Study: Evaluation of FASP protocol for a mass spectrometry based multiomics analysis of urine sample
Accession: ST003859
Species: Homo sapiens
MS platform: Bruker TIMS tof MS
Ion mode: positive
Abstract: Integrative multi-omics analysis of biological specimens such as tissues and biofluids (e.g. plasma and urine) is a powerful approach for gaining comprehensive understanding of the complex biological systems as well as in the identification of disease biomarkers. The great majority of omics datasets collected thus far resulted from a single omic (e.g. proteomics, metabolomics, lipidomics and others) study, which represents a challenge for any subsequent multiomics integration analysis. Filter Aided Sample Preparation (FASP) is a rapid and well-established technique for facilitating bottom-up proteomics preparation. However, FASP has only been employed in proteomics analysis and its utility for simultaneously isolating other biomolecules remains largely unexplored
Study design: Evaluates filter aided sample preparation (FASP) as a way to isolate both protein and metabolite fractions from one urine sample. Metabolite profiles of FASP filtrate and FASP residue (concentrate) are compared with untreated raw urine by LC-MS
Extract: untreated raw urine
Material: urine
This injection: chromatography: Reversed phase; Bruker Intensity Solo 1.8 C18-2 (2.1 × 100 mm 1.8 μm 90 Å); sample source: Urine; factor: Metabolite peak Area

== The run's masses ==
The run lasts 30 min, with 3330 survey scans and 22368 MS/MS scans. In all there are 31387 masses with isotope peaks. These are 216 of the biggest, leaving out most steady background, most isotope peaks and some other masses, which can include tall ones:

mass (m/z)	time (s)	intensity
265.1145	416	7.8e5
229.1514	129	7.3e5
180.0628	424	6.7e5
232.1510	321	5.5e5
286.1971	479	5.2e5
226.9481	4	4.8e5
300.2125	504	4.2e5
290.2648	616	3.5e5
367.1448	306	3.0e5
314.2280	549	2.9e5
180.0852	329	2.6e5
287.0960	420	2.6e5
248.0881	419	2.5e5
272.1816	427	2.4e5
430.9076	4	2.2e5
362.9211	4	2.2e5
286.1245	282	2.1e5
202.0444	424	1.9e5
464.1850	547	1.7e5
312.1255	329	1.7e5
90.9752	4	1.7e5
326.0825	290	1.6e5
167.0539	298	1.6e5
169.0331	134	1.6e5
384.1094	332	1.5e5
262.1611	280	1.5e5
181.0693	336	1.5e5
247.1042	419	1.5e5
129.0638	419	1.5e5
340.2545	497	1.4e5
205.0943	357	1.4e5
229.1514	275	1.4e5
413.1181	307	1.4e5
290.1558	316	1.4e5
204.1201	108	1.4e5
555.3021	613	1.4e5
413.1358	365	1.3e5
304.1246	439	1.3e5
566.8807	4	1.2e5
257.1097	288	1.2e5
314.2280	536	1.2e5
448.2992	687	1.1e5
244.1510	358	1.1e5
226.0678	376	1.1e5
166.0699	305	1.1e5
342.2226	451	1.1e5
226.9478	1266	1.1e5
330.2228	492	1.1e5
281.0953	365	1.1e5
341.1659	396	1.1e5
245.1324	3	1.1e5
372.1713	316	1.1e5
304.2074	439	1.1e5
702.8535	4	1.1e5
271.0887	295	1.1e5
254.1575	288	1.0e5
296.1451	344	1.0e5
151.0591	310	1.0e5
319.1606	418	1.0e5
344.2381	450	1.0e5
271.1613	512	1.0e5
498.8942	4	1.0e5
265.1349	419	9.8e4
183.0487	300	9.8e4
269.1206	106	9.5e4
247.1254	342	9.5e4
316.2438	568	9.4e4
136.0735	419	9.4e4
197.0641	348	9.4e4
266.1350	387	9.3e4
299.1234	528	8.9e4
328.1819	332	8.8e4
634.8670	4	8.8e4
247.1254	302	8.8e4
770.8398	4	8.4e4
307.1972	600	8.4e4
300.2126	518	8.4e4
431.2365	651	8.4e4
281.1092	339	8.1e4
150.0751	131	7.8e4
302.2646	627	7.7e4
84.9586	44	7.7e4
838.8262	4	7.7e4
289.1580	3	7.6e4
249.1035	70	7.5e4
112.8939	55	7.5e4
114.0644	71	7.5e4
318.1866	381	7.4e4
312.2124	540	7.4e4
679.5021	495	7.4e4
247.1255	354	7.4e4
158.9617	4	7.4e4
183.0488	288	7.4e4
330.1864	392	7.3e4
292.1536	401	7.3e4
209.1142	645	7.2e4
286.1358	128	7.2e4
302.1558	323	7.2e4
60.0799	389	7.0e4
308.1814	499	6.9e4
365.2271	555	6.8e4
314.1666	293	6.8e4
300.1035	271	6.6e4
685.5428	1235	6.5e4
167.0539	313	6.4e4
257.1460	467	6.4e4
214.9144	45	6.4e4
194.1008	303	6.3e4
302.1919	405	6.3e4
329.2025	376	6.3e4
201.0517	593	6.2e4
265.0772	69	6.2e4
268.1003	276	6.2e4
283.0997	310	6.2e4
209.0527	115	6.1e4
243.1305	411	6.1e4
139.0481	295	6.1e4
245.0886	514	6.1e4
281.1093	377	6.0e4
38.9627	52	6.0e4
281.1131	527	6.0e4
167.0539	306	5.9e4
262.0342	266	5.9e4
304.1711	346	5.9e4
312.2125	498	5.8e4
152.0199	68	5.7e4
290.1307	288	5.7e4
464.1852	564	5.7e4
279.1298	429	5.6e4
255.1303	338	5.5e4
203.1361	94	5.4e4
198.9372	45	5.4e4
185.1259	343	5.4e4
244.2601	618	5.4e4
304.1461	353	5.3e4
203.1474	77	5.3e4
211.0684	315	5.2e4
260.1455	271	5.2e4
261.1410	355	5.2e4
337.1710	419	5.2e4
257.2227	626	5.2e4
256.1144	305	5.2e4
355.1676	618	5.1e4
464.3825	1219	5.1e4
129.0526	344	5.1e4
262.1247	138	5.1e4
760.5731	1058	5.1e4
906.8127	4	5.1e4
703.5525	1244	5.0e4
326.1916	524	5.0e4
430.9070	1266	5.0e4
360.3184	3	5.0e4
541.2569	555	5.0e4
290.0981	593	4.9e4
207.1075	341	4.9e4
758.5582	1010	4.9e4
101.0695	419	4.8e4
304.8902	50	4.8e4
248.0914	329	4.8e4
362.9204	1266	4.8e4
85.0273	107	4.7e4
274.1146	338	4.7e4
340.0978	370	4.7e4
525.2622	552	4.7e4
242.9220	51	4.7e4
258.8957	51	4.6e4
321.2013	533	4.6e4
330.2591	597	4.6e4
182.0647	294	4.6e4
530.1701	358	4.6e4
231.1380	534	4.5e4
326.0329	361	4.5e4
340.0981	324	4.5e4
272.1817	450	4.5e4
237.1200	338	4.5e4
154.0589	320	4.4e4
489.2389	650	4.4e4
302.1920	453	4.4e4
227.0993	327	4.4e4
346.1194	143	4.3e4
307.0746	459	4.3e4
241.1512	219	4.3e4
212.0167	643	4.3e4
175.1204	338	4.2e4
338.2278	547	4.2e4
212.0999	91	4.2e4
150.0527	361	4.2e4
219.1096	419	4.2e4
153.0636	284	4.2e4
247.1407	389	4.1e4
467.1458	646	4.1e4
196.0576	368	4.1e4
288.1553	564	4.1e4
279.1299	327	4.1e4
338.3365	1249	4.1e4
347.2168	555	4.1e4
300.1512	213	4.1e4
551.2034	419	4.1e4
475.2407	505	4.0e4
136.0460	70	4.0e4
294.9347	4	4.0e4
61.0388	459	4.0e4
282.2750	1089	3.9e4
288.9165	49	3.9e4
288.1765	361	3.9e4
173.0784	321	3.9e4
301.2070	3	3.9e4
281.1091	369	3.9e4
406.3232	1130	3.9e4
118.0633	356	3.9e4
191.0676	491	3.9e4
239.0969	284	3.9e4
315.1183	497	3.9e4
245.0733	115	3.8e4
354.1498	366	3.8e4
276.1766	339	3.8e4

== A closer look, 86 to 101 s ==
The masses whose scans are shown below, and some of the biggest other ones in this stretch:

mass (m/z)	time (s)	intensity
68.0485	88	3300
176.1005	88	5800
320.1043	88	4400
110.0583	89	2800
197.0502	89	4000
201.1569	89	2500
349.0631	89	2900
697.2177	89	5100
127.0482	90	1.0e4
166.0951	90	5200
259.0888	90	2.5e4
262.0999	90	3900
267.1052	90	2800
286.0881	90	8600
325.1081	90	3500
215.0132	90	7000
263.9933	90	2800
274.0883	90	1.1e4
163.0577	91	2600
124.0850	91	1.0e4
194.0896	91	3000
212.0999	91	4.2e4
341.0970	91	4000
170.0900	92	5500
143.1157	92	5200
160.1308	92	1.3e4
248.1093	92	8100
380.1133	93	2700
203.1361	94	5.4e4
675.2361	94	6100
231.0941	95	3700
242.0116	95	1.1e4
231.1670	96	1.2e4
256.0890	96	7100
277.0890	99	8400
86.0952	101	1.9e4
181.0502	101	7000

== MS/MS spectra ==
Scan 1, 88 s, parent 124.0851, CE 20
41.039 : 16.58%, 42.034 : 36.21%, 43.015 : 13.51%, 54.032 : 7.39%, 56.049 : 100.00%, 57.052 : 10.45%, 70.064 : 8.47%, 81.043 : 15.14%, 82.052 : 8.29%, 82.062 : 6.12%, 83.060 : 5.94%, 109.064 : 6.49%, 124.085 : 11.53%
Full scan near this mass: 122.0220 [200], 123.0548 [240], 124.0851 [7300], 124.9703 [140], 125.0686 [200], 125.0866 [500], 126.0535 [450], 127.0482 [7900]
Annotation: Best ion formula, uncertain: C6H10N3+. Possibly formed in the source. Confidence 0.75.
Peak formulas, by exact mass:
- m/z 41.039 C3H5+ (loss of C3H5N3)
- m/z 42.034 C2H4N+ (loss of C4H6N2)
- m/z 54.032 C3H4N+ (loss of C3H6N2)
- m/z 56.049 C3H6N+ (loss of C3H4N2)
- m/z 70.064 C4H8N+ (loss of C2H2N2)
- m/z 81.043 C4H5N2+ (loss of C2H5N)
- m/z 83.060 C4H7N2+ (loss of C2H3N)
- m/z 124.085 C6H10N3+ precursor

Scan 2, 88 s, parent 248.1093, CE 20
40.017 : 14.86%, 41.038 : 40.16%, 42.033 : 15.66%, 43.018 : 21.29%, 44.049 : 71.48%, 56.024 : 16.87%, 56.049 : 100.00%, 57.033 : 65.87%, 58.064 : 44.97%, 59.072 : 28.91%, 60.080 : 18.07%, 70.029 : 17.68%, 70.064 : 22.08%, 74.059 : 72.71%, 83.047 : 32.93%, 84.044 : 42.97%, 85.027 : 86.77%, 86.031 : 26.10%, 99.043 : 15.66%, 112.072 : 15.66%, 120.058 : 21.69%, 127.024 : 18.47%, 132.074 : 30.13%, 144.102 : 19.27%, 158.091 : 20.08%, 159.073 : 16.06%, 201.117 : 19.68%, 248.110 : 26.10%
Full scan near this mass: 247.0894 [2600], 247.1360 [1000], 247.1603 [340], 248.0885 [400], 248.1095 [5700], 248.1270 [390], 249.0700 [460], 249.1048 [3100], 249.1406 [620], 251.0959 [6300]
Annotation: Tentatively Malonylcarnitine, C[N+](C)(C)CC(CC(=O)[O-])OC(=O)CC(=O)O or a related isomer (C10H17NO6, [M+H]+). This scan alone may not settle the call. Confidence 0.62.
Peak formulas, by exact mass:
- m/z 40.017 C2H2N+
- m/z 41.038 C3H5+
- m/z 42.033 C2H4N+
- m/z 43.018 C2H3O+
- m/z 44.049 C2H6N+
- m/z 56.049 C3H6N+ (loss of C7H12O6)
- m/z 57.033 C3H5O+ (loss of C7H13NO5)
- m/z 58.064 C3H8N+ (loss of C7H10O6)
- m/z 60.080 C3H10N+ (loss of C7H8O6)
- m/z 70.029 C3H4NO+ (loss of C7H14O5)
- m/z 70.064 C4H8N+ (loss of C6H10O6)
- m/z 74.059 C3H8NO+ (loss of C7H10O5)
- m/z 83.047 C5H7O+ (loss of C5H11NO5)
- m/z 84.044 C4H6NO+ (loss of C6H12O5)
- m/z 85.027 C4H5O2+ (loss of C6H13NO4)
- m/z 99.043 C5H7O2+ (loss of C5H11NO4)
- m/z 144.102 C7H14NO2+ (loss of C3H4O4)
- m/z 248.110 C10H18NO6+ precursor
Ranked candidates for C10H17NO6 [M+H]+:
- Malonylcarnitine, C[N+](C)(C)CC(CC(=O)[O-])OC(=O)CC(=O)O: 31%
- not listed: 69%

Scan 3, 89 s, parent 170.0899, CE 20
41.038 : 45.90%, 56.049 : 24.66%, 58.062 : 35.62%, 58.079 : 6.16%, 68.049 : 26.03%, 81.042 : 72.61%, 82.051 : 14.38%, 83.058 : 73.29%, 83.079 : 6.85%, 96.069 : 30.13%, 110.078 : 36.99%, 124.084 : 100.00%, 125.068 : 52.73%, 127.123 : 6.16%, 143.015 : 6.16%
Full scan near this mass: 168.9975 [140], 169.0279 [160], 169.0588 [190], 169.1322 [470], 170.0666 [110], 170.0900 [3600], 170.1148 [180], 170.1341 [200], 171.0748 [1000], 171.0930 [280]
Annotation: Best ion formula, uncertain: C7H12N3O2+.

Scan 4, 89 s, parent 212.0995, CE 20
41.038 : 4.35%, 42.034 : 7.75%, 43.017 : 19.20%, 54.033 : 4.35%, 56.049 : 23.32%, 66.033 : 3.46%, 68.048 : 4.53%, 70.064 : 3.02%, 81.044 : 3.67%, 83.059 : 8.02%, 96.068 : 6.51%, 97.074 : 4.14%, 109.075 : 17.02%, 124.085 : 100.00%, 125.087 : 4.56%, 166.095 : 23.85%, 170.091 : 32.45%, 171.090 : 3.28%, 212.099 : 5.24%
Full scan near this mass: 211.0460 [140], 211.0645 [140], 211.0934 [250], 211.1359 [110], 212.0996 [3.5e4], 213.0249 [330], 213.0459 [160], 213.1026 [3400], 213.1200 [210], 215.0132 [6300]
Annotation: Ion C9H14N3O3+, likely [M+H]+ of C9H13N3O3; structure open. Confidence 0.99.
Peak formulas, by exact mass:
- m/z 41.038 C3H5+ (loss of C6H9N3O3)
- m/z 42.034 C2H4N+ (loss of C7H10N2O3)
- m/z 43.017 C2H3O+ (loss of C7H11N3O2)
- m/z 54.033 C3H4N+ (loss of C6H10N2O3)
- m/z 56.049 C3H6N+ (loss of C6H8N2O3)
- m/z 68.048 C4H6N+ (loss of C5H8N2O3)
- m/z 83.059 C4H7N2+ (loss of C5H7NO3)
- m/z 97.074 C5H9N2+ (loss of C4H5NO3)
- m/z 109.075 C6H9N2+ (loss of C3H5NO3)
- m/z 124.085 C6H10N3+ (loss of C3H4O3)
- m/z 166.095 C8H12N3O+ (loss of CH2O2)
- m/z 170.091 C7H12N3O2+ (loss of C2H2O)
Ranked candidates for C9H13N3O3 [M+H]+:
- N-Acetyl-1-methyl-histidine, CC(=O)NC(Cc1cn(C)cn1)C(=O)O: 33%
- N-Acetyl-3-methylhistidine, CC(=O)NC(Cc1cncn1C)C(=O)O: 4%
- not listed: 63%

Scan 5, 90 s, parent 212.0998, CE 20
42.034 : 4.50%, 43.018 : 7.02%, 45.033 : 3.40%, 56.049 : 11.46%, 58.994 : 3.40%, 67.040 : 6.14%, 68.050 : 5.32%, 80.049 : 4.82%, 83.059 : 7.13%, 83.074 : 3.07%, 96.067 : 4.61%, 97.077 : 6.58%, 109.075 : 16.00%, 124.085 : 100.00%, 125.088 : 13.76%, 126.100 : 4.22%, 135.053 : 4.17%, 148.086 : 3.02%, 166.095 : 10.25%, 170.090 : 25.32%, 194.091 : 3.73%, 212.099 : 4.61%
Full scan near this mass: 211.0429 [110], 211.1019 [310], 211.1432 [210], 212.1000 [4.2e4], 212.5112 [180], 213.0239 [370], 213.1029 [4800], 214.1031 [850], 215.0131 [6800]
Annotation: [M+H]+ of C9H13N3O3; best candidate, uncertain: N-Acetyl-1-methyl-histidine, CC(=O)NC(Cc1cn(C)cn1)C(=O)O. Confidence 0.50. Likely class: Carboxylic acids and derivatives.
Peak formulas, by exact mass:
- m/z 42.034 C2H4N+ (loss of C7H10N2O3)
- m/z 43.018 C2H3O+ (loss of C7H11N3O2)
- m/z 56.049 C3H6N+ (loss of C6H8N2O3)
- m/z 68.050 C4H6N+ (loss of C5H8N2O3)
- m/z 80.049 C5H6N+ (loss of C4H8N2O3)
- m/z 83.059 C4H7N2+ (loss of C5H7NO3)
- m/z 97.077 C5H9N2+ (loss of C4H5NO3)
- m/z 109.075 C6H9N2+ (loss of C3H5NO3)
- m/z 124.085 C6H10N3+ (loss of C3H4O3)
- m/z 126.100 C6H12N3+ (loss of C3H2O3)
- m/z 135.053 C7H7N2O+ (loss of C2H7NO2)
- m/z 166.095 C8H12N3O+ (loss of CH2O2)
- m/z 170.090 C7H12N3O2+ (loss of C2H2O)
Ranked candidates for C9H13N3O3 [M+H]+:
- N-Acetyl-1-methyl-histidine, CC(=O)NC(Cc1cn(C)cn1)C(=O)O: 50%
- N-Acetyl-3-methylhistidine, CC(=O)NC(Cc1cncn1C)C(=O)O: 5%
- not listed: 45%

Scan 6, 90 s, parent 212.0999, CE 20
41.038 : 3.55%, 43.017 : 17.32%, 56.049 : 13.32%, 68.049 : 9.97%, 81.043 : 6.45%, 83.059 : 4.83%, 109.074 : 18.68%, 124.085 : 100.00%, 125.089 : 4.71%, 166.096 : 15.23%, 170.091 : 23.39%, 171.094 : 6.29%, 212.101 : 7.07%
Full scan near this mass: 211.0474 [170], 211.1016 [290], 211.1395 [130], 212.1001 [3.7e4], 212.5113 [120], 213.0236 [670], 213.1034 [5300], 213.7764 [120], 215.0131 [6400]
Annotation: [M+H]+ of C9H13N3O3; best candidate, uncertain: N-Acetyl-1-methyl-histidine, CC(=O)NC(Cc1cn(C)cn1)C(=O)O. Confidence 0.51. Likely class: Carboxylic acids and derivatives.
Peak formulas, by exact mass:
- m/z 43.017 C2H3O+ (loss of C7H11N3O2)
- m/z 56.049 C3H6N+ (loss of C6H8N2O3)
- m/z 68.049 C4H6N+ (loss of C5H8N2O3)
- m/z 81.043 C4H5N2+ (loss of C5H9NO3)
- m/z 83.059 C4H7N2+ (loss of C5H7NO3)
- m/z 109.074 C6H9N2+ (loss of C3H5NO3)
- m/z 124.085 C6H10N3+ (loss of C3H4O3)
- m/z 166.096 C8H12N3O+ (loss of CH2O2)
- m/z 170.091 C7H12N3O2+ (loss of C2H2O)
- m/z 212.101 C9H14N3O3+ precursor
Ranked candidates for C9H13N3O3 [M+H]+:
- N-Acetyl-1-methyl-histidine, CC(=O)NC(Cc1cn(C)cn1)C(=O)O: 51%
- N-Acetyl-3-methylhistidine, CC(=O)NC(Cc1cncn1C)C(=O)O: 5%
- not listed: 44%

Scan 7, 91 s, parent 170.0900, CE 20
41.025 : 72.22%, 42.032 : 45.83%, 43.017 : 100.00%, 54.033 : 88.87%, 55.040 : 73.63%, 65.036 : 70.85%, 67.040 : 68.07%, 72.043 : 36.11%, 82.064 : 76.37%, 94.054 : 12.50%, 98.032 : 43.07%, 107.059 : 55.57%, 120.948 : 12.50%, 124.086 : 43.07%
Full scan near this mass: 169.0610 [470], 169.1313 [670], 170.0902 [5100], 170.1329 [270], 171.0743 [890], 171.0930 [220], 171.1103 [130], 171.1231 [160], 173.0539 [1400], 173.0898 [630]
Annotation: Comes out with scan 5, whose fragments include this mass, so it may be a piece formed before the scan. Going by this scan only: Ion C7H12N3O2+, likely [M+H]+ of C7H11N3O2; structure open. This scan alone may not settle the call. Confidence 0.75.
Peak formulas, by exact mass:
- m/z 42.032 C2H4N+ (loss of C5H8N2O2)
- m/z 43.017 C2H3O+ (loss of C5H9N3O)
- m/z 54.033 C3H4N+ (loss of C4H8N2O2)
- m/z 72.043 C3H6NO+ (loss of C4H6N2O)
- m/z 82.064 C5H8N+ (loss of C2H4N2O2)
- m/z 98.032 C3H4N3O+ (loss of C4H8O)
- m/z 107.059 C6H7N2+ (loss of CH5NO2)
- m/z 124.086 C6H10N3+ (loss of CH2O2)
Ranked candidates for C7H11N3O2 [M+H]+:
- 1-Methyl-L-histidine, Cn1cnc(CC(N)C(=O)O)c1: 22%
- aminozooanemonin, Cn1cc(CC(=O)[O-])[n+](C)c1N: 8%
- 3-methylhistidine, Cn1cncc1CC(N)C(=O)O: 5%
- not listed: 65%

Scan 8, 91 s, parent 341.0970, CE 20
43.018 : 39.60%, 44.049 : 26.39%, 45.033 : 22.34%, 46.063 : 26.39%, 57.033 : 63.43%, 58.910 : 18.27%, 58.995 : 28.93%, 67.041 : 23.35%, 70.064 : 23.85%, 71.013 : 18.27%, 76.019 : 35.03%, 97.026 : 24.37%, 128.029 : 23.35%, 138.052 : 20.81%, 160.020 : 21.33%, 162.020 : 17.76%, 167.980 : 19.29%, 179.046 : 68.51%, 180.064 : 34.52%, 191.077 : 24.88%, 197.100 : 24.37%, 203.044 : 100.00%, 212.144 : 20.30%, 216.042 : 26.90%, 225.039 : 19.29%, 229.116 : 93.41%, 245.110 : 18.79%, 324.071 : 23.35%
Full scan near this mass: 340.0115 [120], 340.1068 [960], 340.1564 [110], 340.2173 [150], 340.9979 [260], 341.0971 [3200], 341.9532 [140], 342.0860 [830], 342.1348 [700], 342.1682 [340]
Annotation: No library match. Formula: undetermined. Mass differences fit NH3 to 324.071, C6H10O5 to 179.046. Fragments with one fitting formula: 71.013 C3H3O2+, 70.064 C4H8N+, 57.033 C3H5O+, 46.063 C2H8N+, 45.033 C2H5O+, 44.049 C2H6N+, 43.018 C2H3O+. Commonly read as 70.064 (proline immonium), though other structures fit.

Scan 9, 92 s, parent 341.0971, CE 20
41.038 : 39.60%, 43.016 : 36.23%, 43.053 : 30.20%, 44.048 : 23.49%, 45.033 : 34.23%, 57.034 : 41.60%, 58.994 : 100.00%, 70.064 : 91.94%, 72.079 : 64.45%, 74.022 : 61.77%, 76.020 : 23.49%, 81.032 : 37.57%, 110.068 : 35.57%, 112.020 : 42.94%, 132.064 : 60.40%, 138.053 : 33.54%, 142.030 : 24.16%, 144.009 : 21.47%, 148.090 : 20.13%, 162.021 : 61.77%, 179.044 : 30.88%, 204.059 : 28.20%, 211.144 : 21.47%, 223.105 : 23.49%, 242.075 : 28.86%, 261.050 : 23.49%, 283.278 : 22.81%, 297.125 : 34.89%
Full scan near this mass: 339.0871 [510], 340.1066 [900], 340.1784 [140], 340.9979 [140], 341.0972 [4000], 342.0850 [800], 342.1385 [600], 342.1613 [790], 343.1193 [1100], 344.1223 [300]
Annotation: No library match. Formula candidates: C15H21N2O3S2+ 0.23. Mass differences fit C6H10O5 to 179.044. Fragments with one fitting formula: 132.064 C5H10NO3+, 74.022 C2H4NO2+, 72.079 C4H10N+, 70.064 C4H8N+, 57.034 C3H5O+, 45.033 C2H5O+, 44.048 C2H6N+, 43.053 C3H7+, 41.038 C3H5+. Commonly read as 70.064 (proline immonium), though other structures fit.

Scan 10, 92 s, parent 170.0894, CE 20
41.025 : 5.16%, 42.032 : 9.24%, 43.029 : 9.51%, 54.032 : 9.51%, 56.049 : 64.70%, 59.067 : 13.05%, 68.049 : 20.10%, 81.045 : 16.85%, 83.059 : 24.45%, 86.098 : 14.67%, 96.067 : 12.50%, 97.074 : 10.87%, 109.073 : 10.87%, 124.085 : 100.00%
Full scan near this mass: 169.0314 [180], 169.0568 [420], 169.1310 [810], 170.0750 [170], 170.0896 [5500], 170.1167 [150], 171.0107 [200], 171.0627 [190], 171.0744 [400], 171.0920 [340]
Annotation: Elutes with scan 5, whose fragments include this mass, so it may be a piece formed before the scan. From this scan alone: Composition C7H12N3O2+; not identified further. Confidence 1.00. Likely class: Carboxylic acids and derivatives. Possibly formed in the source.
Peak formulas, by exact mass:
- m/z 42.032 C2H4N+ (loss of C5H8N2O2)
- m/z 54.032 C3H4N+ (loss of C4H8N2O2)
- m/z 56.049 C3H6N+ (loss of C4H6N2O2)
- m/z 68.049 C4H6N+ (loss of C3H6N2O2)
- m/z 81.045 C4H5N2+ (loss of C3H7NO2)
- m/z 83.059 C4H7N2+ (loss of C3H5NO2)
- m/z 97.074 C5H9N2+ (loss of C2H3NO2)
- m/z 124.085 C6H10N3+ (loss of CH2O2)

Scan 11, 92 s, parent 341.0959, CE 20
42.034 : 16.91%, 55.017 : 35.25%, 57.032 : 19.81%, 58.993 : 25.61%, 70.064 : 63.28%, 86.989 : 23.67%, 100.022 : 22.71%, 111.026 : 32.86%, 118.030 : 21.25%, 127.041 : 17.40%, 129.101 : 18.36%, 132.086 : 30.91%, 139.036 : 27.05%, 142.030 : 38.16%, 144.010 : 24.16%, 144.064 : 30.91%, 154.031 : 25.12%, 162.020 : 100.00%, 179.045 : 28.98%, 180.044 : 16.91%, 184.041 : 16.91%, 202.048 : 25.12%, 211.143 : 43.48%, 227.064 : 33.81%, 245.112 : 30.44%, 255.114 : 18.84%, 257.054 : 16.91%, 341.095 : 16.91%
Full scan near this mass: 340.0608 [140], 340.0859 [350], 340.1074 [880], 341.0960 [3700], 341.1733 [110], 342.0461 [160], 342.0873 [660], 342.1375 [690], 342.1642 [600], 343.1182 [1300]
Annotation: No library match. Formula candidates: C15H21N2O3S2+ 0.20. Mass differences fit C6H10O5 to 179.045. Fragments with one fitting formula: 70.064 C4H8N+, 57.032 C3H5O+, 55.017 C3H3O+, 42.034 C2H4N+. Commonly read as 70.064 (proline immonium), though other structures fit.

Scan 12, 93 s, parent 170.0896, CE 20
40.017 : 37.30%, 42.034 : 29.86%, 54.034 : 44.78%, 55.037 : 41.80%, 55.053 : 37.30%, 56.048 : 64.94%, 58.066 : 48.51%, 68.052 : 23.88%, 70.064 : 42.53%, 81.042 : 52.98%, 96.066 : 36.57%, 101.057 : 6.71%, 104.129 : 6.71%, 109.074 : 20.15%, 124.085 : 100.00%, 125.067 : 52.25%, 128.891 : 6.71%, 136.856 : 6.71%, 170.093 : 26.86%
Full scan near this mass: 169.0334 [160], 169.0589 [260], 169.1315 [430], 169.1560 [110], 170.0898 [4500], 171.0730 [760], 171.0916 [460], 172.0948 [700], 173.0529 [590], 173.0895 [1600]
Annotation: Appears at about the same time as scan 5, which has this ion among its fragments, so it may be a piece broken off in the ion source. Going by this scan only: Best ion formula, uncertain: C7H12N3O2+. Possibly formed in the source. Confidence 0.74.
Peak formulas, by exact mass:
- m/z 40.017 C2H2N+ (loss of C5H10N2O2)
- m/z 42.034 C2H4N+ (loss of C5H8N2O2)
- m/z 54.034 C3H4N+ (loss of C4H8N2O2)
- m/z 55.053 C4H7+ (loss of C3H5N3O2)
- m/z 56.048 C3H6N+ (loss of C4H6N2O2)
- m/z 58.066 C3H8N+ (loss of C4H4N2O2)
- m/z 70.064 C4H8N+ (loss of C3H4N2O2)
- m/z 109.074 C6H9N2+ (loss of CH3NO2)
- m/z 124.085 C6H10N3+ (loss of CH2O2)
- m/z 170.093 C7H12N3O2+ precursor

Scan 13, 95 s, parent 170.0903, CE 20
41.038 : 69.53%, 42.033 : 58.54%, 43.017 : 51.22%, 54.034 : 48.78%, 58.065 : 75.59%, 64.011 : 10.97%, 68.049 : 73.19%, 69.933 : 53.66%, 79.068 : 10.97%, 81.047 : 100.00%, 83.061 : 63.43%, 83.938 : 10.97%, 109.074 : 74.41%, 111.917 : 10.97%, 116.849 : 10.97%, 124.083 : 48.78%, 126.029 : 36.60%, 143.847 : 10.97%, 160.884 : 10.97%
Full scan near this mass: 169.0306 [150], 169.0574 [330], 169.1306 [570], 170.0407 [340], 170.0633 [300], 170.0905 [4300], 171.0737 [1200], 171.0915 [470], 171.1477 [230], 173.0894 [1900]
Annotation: Elutes with scan 5, which has this ion among its fragments, so it may be a piece broken off in the ion source. From this scan alone: Ion C7H12N3O2+, likely [M+H]+ of C7H11N3O2; structure open. Confidence 0.87.
Peak formulas, by exact mass:
- m/z 41.038 C3H5+ (loss of C4H7N3O2)
- m/z 42.033 C2H4N+ (loss of C5H8N2O2)
- m/z 43.017 C2H3O+ (loss of C5H9N3O)
- m/z 54.034 C3H4N+ (loss of C4H8N2O2)
- m/z 58.065 C3H8N+ (loss of C4H4N2O2)
- m/z 68.049 C4H6N+ (loss of C3H6N2O2)
- m/z 83.061 C4H7N2+ (loss of C3H5NO2)
- m/z 109.074 C6H9N2+ (loss of CH3NO2)
- m/z 126.029 C4H4N3O2+ (loss of C3H8)
Ranked candidates for C7H11N3O2 [M+H]+:
- Ipronidazole, CC(C)c1ncc([N+](=O)[O-])n1C: 43%
- 1-Methyl-L-histidine, Cn1cnc(CC(N)C(=O)O)c1: 22%
- 4-[(2R)-2-aminopropyl]imidazole-1-carboxylic acid, CC(N)Cc1cn(C(=O)O)cn1: 5%
- not listed: 30%

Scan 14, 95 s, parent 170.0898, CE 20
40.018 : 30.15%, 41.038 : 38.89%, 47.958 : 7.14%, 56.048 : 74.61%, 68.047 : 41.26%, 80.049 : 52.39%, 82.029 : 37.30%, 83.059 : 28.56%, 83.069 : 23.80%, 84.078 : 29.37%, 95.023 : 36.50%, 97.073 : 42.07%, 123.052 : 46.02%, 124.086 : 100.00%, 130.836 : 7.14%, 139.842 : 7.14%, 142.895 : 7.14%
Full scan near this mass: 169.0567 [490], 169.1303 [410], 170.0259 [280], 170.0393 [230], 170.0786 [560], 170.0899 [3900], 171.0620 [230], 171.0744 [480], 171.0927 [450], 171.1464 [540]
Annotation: Comes out with scan 5, which has this ion among its fragments, so it may be a piece broken off in the ion source. From this scan alone: Best ion formula, uncertain: C7H12N3O2+. Confidence 0.63. Likely class: Carboxylic acids and derivatives.
Peak formulas, by exact mass:
- m/z 40.018 C2H2N+ (loss of C5H10N2O2)
- m/z 41.038 C3H5+ (loss of C4H7N3O2)
- m/z 56.048 C3H6N+ (loss of C4H6N2O2)
- m/z 80.049 C5H6N+ (loss of C2H6N2O2)
- m/z 82.029 C4H4NO+ (loss of C3H8N2O)
- m/z 83.059 C4H7N2+ (loss of C3H5NO2)
- m/z 95.023 C4H3N2O+ (loss of C3H9NO)
- m/z 124.086 C6H10N3+ (loss of CH2O2)
Ranked candidates for C7H11N3O2 [M+H]+:
- 1-Methyl-L-histidine, Cn1cnc(CC(N)C(=O)O)c1: 26%
- aminozooanemonin, Cn1cc(CC(=O)[O-])[n+](C)c1N: 5%
- 3-methylhistidine, Cn1cncc1CC(N)C(=O)O: 4%
- not listed: 65%

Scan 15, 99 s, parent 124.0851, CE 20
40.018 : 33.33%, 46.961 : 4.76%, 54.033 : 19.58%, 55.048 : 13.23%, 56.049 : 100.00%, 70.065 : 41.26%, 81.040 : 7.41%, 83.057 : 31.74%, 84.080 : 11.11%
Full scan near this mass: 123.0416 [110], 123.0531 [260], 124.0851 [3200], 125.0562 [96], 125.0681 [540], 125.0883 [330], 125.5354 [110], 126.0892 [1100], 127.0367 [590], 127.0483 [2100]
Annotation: Elutes with scan 5, whose fragments include this mass, so it may be a piece formed before the scan. From this scan alone: Composition C6H10N3+; not identified further. Possibly formed in the source. Confidence 0.91.
Peak formulas, by exact mass:
- m/z 40.018 C2H2N+ (loss of C4H8N2)
- m/z 54.033 C3H4N+ (loss of C3H6N2)
- m/z 56.049 C3H6N+ (loss of C3H4N2)
- m/z 70.065 C4H8N+ (loss of C2H2N2)
- m/z 84.080 C5H10N+ (loss of CN2)

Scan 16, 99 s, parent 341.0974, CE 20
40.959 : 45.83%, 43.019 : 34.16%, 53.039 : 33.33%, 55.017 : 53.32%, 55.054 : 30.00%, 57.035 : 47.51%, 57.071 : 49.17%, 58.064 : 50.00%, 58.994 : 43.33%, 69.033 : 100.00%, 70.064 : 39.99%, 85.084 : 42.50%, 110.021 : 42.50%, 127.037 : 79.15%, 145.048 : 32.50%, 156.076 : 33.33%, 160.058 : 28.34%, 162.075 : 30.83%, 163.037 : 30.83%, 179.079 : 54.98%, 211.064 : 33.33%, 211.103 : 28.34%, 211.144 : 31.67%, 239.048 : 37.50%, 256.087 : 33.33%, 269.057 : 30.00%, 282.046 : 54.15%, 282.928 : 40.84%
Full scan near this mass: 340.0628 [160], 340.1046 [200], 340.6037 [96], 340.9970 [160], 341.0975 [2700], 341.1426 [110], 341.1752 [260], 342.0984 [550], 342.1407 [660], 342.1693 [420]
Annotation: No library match. Formula: undetermined. Fragments with one fitting formula: 70.064 C4H8N+, 58.064 C3H8N+, 57.071 C4H9+, 57.035 C3H5O+, 55.054 C4H7+, 55.017 C3H3O+, 53.039 C4H5+, 43.019 C2H3O+. Commonly read as 70.064 (proline immonium), though other structures fit.

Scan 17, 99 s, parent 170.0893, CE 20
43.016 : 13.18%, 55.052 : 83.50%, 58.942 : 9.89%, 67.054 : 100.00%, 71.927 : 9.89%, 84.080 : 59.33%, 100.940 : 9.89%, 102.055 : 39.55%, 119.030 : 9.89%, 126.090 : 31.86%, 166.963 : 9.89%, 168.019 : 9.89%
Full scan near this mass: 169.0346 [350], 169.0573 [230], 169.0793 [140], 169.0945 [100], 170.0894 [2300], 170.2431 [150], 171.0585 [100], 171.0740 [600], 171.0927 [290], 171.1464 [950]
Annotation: Appears at about the same time as scan 5, whose fragments include this mass, so it may be a piece broken off in the ion source. Without that clue: Best ion formula, uncertain: C7H12N3O2+. This scan alone may not settle the call. Confidence 0.73.
Peak formulas, by exact mass:
- m/z 55.052 C4H7+ (loss of C3H5N3O2)
- m/z 67.054 C5H7+ (loss of C2H5N3O2)
- m/z 84.080 C5H10N+ (loss of C2H2N2O2)
- m/z 102.055 C4H8NO2+ (loss of C3H4N2)
Ranked candidates for C7H11N3O2 [M+H]+:
- 1-Methyl-L-histidine, Cn1cnc(CC(N)C(=O)O)c1: 21%
- not listed: 79%

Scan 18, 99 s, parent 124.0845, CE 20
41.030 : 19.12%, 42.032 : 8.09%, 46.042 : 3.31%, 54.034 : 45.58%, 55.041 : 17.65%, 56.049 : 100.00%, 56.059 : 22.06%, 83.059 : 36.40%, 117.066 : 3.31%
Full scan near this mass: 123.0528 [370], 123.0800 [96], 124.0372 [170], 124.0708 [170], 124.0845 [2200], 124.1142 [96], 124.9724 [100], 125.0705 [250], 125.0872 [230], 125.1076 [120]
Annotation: Appears at about the same time as scan 5, which has this ion among its fragments, so it may be a piece broken off in the ion source. Going by this scan only: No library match. Formula: undetermined. Fragments with one fitting formula: 56.049 C3H6N+.

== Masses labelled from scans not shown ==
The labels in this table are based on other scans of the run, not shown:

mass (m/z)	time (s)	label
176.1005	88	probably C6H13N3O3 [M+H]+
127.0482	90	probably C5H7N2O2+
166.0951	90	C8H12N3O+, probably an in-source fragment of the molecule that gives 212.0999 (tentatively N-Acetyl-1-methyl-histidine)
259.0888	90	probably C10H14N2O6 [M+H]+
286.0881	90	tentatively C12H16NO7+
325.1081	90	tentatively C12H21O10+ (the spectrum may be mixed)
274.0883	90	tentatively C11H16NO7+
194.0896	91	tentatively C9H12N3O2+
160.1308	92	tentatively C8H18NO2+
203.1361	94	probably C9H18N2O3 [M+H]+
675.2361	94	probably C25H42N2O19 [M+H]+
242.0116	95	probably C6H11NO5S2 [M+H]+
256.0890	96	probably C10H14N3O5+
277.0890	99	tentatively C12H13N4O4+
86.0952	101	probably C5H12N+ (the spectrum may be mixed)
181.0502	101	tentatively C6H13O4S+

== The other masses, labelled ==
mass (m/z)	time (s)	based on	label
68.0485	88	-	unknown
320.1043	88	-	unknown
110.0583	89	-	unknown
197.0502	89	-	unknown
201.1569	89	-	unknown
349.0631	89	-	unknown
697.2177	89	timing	probably [M+Na]+ of the molecule that gives 675.2361 (C25H42N2O19)
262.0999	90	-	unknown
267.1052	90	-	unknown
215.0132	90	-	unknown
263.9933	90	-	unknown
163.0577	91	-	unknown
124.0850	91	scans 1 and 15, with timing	C6H10N3+, probably an in-source fragment of the molecule that gives 212.0999 (tentatively N-Acetyl-1-methyl-histidine)
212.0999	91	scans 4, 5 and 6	tentatively N-Acetyl-1-methyl-histidine, C9H13N3O3 [M+H]+
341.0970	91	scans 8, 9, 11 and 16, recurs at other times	unknown (perhaps background, or a peak's tail)
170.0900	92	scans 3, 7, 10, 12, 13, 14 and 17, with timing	C7H12N3O2+, probably an in-source fragment of the molecule that gives 212.0999 (tentatively N-Acetyl-1-methyl-histidine)
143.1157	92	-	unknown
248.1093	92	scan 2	tentatively Malonylcarnitine or an isomer, C10H17NO6 [M+H]+
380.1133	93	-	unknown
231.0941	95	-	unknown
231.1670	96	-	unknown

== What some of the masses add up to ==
- At 91 s, 4 masses probably come from one molecule, tentatively N-Acetyl-1-methyl-histidine (C9H13N3O3): 212.0999 [M+H]+, 124.0850 fragment, 166.0951 fragment and 170.0900 fragment.
- At 94 s, 2 masses probably come from one molecule, C25H42N2O19: 675.2361 [M+H]+ and 697.2177 [M+Na]+.